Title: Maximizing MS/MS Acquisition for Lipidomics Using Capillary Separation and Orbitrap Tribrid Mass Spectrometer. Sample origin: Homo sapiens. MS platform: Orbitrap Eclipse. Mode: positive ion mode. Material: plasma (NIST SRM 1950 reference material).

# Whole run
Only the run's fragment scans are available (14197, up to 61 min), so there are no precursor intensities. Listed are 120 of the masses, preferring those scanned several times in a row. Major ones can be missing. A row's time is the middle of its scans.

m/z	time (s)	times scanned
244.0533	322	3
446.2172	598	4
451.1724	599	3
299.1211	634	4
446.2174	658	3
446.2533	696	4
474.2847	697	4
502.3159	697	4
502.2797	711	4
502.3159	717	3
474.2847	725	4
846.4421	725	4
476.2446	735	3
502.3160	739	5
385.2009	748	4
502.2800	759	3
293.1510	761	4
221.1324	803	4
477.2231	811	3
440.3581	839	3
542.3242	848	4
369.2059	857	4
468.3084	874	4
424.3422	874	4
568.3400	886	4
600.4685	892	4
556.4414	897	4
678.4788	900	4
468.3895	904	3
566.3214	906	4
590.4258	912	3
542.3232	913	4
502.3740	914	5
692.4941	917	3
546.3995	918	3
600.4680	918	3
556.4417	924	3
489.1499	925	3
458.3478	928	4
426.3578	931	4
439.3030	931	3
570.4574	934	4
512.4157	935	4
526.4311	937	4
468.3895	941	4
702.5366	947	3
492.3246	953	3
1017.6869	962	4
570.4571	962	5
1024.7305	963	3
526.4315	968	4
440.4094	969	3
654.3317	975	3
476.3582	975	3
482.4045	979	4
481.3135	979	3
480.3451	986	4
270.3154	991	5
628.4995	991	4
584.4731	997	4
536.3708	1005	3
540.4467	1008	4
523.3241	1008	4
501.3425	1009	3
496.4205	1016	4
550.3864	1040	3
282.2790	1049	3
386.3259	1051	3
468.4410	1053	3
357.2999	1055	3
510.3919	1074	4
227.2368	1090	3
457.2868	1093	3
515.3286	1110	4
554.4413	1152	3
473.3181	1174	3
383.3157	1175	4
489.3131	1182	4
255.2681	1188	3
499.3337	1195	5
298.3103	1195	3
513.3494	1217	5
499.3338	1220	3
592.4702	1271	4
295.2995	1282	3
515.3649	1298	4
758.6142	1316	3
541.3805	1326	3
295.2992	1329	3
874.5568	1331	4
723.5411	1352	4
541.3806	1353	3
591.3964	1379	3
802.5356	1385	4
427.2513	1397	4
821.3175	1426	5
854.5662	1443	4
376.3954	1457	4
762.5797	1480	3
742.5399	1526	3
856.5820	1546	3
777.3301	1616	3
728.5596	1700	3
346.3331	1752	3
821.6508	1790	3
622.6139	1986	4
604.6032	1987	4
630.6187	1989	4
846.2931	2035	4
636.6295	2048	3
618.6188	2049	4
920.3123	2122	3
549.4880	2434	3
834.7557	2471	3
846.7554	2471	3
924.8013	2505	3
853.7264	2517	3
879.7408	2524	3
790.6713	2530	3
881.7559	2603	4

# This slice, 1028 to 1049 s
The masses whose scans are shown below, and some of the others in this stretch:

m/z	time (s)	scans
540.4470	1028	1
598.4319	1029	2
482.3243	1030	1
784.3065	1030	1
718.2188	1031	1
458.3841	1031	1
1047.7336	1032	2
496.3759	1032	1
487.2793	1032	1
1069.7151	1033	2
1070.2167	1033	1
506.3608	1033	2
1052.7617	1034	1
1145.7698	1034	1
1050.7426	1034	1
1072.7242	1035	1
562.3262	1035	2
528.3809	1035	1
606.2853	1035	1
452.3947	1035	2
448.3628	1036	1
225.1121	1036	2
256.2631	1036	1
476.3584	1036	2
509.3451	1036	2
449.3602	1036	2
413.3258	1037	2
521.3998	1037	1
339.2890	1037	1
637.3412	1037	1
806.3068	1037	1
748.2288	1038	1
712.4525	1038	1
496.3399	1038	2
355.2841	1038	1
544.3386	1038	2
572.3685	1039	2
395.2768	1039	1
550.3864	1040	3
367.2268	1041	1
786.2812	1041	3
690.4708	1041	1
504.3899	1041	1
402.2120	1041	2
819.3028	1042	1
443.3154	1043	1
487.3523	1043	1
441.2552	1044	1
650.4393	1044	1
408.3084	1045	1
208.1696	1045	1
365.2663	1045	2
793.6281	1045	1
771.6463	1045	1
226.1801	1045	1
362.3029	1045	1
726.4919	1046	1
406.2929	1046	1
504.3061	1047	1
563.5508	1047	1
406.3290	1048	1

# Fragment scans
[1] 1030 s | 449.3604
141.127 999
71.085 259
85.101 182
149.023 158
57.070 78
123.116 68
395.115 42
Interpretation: Likely formula C26H50O4 ([M+Na]+, ion C26H50NaO4+). Another ion of the same compound would help confirm this.

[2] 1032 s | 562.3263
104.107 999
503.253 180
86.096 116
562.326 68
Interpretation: A weak lead: LPC 18:0, C26H54NO7P, [M+K]+.

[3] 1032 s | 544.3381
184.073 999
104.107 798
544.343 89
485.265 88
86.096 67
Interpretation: [M+H]+ of LPC 20:4, C28H50NO7P.

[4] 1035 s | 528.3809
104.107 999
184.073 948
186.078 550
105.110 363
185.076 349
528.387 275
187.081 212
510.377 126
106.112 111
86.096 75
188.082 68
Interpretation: Low-mass fragments fit 104.107 C5H14NO+, 86.096 C5H12N+.

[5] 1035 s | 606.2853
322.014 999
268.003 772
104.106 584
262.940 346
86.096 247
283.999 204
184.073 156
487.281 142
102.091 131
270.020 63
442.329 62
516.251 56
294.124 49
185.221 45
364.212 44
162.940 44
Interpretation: Low-mass fragments fit 104.106 C5H14NO+, 102.091 C5H12NO+, 86.096 C5H12N+.

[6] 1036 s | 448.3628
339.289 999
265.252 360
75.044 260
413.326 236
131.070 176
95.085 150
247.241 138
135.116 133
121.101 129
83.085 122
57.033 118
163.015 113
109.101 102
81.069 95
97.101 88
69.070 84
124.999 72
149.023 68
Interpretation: Tentatively CCCCCCCCC=CCCCCCCCC(=O)OC(CO)COCC(O)CO or a related isomer (C24H46O6, [M+NH4]+).

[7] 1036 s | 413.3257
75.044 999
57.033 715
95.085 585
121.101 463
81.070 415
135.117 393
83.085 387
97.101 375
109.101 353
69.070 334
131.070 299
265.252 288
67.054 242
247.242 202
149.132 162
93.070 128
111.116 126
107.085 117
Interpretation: Comes out with scan 6, and the two masses fit one molecule, C24H46O6, as [M+NH4]+ there and [M+H-H2O]+ here. That would make the ion C24H45O5+.

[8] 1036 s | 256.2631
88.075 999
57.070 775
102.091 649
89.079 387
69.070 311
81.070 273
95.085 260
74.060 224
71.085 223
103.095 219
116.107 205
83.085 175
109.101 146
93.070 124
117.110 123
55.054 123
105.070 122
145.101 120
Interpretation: Likely Palmitamide, CCCCCCCCCCCCCCCC(N)=O or a close isomer (C16H33NO, [M+H]+).
Structure candidates for C16H33NO [M+H]+, most likely first:
- Palmitamide, CCCCCCCCCCCCCCCC(N)=O, p=0.48
- something else, p=0.52

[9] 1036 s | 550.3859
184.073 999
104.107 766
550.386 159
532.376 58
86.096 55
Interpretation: lysophosphatidylcholine; LPC 20:1; C28H56NO7P; [M+H]+.

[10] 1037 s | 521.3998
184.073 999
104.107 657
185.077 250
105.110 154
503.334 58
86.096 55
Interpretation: Low-mass fragments fit 104.107 C5H14NO+, 86.096 C5H12N+.

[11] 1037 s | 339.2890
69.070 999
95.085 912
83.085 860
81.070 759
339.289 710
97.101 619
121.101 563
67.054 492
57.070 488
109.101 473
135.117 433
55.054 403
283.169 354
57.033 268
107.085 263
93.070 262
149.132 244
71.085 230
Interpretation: Ion formula C21H39O3+; adduct and structure open.

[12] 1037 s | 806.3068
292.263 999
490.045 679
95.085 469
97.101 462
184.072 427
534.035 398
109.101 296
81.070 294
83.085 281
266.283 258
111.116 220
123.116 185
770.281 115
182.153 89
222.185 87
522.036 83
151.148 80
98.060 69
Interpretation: Low-mass fragments fit 109.101 C8H13+, 97.101 C7H13+, 95.085 C7H11+, 83.085 C6H11+, 81.070 C6H9+.

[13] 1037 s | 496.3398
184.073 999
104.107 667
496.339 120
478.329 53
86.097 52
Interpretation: [M+H]+ of LPC 16:0, C24H50NO7P (rule-based lipid annotation).

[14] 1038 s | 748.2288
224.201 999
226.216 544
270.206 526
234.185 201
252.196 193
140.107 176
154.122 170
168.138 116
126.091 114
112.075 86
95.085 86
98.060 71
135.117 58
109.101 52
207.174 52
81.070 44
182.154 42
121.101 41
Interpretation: Low-mass fragments fit 168.138 C10H18NO+, 154.122 C9H16NO+, 140.107 C8H14NO+, 126.091 C7H12NO+, 112.075 C6H10NO+. Candidate ion formulas, none certain: C31H42NO20+, score 0.72.

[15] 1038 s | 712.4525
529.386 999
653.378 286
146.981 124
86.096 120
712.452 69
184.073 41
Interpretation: Neutral losses: C3H9N to 653.378. A weak lead: PC 28:2;O, C36H68NO9P, [M+Na]+.

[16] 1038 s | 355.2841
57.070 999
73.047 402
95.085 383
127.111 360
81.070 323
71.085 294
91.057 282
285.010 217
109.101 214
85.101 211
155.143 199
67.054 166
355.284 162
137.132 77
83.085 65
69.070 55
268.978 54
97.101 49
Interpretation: Ion formula C21H39O4+; adduct and structure open.

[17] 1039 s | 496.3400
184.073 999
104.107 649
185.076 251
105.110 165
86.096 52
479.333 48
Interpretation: Level 3: LPC 16:0 | C24H50NO7P | [M+H]+.

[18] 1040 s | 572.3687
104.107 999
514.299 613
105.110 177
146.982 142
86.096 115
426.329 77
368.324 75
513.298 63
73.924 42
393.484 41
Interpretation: Elutes with scan 9, and the two masses fit one molecule, C28H56NO7P, as [M+H]+ there and [M+Na]+ here. That would make the ion C28H56NNaO7P+.

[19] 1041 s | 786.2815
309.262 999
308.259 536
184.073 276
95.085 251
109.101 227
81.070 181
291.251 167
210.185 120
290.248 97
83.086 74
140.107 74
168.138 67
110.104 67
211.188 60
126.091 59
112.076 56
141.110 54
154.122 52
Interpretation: Low-mass fragments fit 140.107 C8H14NO+, 109.101 C8H13+, 95.085 C7H11+, 83.086 C6H11+, 81.070 C6H9+.

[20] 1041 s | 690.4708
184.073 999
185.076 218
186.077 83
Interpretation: Comes out with scan 15, and together they fit one molecule, C36H68NO9P, as [M+Na]+ there and [M+H]+ here. A weak lead: PC 28:2;O, C36H68NO9P, [M+H]+.

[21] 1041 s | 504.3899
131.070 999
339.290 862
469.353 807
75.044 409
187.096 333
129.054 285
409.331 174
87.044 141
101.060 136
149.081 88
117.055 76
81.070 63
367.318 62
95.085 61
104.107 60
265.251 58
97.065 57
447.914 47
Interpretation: Ion formula C27H54NO7+; adduct and structure open. Likely class: Glycerolipids.

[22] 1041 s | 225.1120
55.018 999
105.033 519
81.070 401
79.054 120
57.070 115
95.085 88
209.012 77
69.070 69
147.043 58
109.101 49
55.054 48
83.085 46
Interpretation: Likely formula C12H16O4 ([M+H]+, ion C12H17O4+).
Structure candidates for C12H16O4 [M+H]+, most likely first:
- (2-prop-2-enoyloxycyclohexyl) prop-2-enoate, C=CC(=O)OC1CCCCC1OC(=O)C=C, p=0.08
- (4-prop-2-enoyloxycyclohexyl) prop-2-enoate, C=CC(=O)OC1CCC(OC(=O)C=C)CC1, p=0.08
- (3-prop-2-enoyloxycyclohexyl) prop-2-enoate, C=CC(=O)OC1CCCC(OC(=O)C=C)C1, p=0.03
- something else, p=0.81

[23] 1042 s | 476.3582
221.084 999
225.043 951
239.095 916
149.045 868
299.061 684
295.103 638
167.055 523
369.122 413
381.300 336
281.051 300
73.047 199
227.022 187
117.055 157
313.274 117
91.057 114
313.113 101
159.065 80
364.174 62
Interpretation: Low-mass fragments fit 159.065 C7H11O4+, 117.055 C5H9O3+.

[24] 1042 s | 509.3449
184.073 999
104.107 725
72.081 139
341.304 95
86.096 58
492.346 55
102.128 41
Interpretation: Low-mass fragments fit 104.107 C5H14NO+, 86.096 C5H12N+, 72.081 C4H10N+.

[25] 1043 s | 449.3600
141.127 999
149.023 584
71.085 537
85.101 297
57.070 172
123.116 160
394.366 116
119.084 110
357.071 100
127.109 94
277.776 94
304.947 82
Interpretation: Likely formula C26H50O4 ([M+Na]+, ion C26H50NaO4+). Another ion of the same compound would help confirm this.

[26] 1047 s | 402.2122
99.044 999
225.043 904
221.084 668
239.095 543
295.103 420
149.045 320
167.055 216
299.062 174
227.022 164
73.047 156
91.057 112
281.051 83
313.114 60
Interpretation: Likely siloxane background ion.

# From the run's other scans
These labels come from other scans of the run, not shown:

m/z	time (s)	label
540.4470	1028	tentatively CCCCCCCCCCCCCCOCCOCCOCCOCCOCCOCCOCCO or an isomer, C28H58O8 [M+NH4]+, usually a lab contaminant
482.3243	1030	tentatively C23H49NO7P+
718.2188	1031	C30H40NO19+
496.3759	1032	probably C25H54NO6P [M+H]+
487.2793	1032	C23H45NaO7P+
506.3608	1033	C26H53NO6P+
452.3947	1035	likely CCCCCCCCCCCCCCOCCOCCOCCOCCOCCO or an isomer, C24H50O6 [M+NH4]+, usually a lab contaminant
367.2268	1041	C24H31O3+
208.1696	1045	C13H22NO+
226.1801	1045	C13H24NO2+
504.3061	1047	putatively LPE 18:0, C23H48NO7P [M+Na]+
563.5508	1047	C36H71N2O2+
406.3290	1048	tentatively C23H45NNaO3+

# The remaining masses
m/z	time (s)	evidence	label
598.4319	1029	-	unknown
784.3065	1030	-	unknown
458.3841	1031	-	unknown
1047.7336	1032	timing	probably [2M+H]+ of the molecule that gives 562.3262 (tentatively LPC 18:0)
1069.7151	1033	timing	probably [2M+Na]+ of the molecule that gives 562.3262 (tentatively LPC 18:0)
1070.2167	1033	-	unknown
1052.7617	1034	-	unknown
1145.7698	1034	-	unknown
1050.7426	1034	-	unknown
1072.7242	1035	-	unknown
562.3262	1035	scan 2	tentatively LPC 18:0, C26H54NO7P [M+K]+
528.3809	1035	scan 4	unknown
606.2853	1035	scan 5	unknown
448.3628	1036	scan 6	tentatively CCCCCCCCC=CCCCCCCCC(=O)OC(CO)COCC(O)CO or an isomer, C24H46O6 [M+NH4]+
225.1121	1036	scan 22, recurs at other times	probably C12H16O4 [M+H]+ (perhaps background, or a peak's tail)
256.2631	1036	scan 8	likely Palmitamide or an isomer, C16H33NO [M+H]+, usually a lab contaminant
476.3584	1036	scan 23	unknown
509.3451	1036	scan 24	unknown
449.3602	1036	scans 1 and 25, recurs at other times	probably C26H50O4 [M+Na]+ (perhaps background, or a peak's tail)
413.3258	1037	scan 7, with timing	probably [M+H-H2O]+ of the molecule that gives 448.3628 (tentatively CCCCCCCCC=CCCCCCCCC(=O)OC(CO)COCC(O)CO or an isomer)
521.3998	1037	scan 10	unknown
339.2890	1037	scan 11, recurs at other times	C21H39O3+ (perhaps background, or a peak's tail)
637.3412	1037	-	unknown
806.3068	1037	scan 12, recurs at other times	unknown (perhaps background, or a peak's tail)
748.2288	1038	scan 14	unknown
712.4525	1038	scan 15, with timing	probably [M+Na]+ of the molecule that gives 690.4708 (tentatively PC 28:2;O)
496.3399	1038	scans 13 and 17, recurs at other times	LPC 16:0, C24H50NO7P [M+H]+ (perhaps background, or a peak's tail)
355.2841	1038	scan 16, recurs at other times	C21H39O4+ (perhaps background, or a peak's tail)
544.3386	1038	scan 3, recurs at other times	LPC 20:4, C28H50NO7P [M+H]+ (perhaps background, or a peak's tail)
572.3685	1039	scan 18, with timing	probably [M+Na]+ of the molecule that gives 550.3864 (LPC 20:1)
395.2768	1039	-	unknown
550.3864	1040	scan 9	LPC 20:1, C28H56NO7P [M+H]+
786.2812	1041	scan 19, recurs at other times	unknown (perhaps background, or a peak's tail)
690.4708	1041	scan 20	tentatively PC 28:2;O, C36H68NO9P [M+H]+
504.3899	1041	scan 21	C27H54NO7+
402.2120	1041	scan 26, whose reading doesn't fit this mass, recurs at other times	unknown (perhaps background, or a peak's tail)
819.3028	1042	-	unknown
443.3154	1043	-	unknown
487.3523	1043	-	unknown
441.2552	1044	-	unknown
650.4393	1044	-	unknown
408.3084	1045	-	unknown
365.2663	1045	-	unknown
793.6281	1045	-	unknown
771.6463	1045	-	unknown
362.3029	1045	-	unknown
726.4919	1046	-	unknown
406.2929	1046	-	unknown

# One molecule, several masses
- At 1035 s, 3 masses probably come from one molecule, tentatively LPC 18:0 (C26H54NO7P): 562.3262 [M+K]+, 1047.7336 [2M+H]+ and 1069.7151 [2M+Na]+.
- At 1036 s, 2 masses probably come from one molecule, tentatively CCCCCCCCC=CCCCCCCCC(=O)OC(CO)COCC(O)CO or an isomer (C24H46O6): 448.3628 [M+NH4]+ and 413.3258 [M+H-H2O]+.
- At 1040 s, 2 masses probably come from one molecule, LPC 20:1 (C28H56NO7P): 550.3864 [M+H]+ and 572.3685 [M+Na]+.
- At 1041 s, 2 masses probably come from one molecule, tentatively PC 28:2;O (C36H68NO9P): 690.4708 [M+H]+ and 712.4525 [M+Na]+.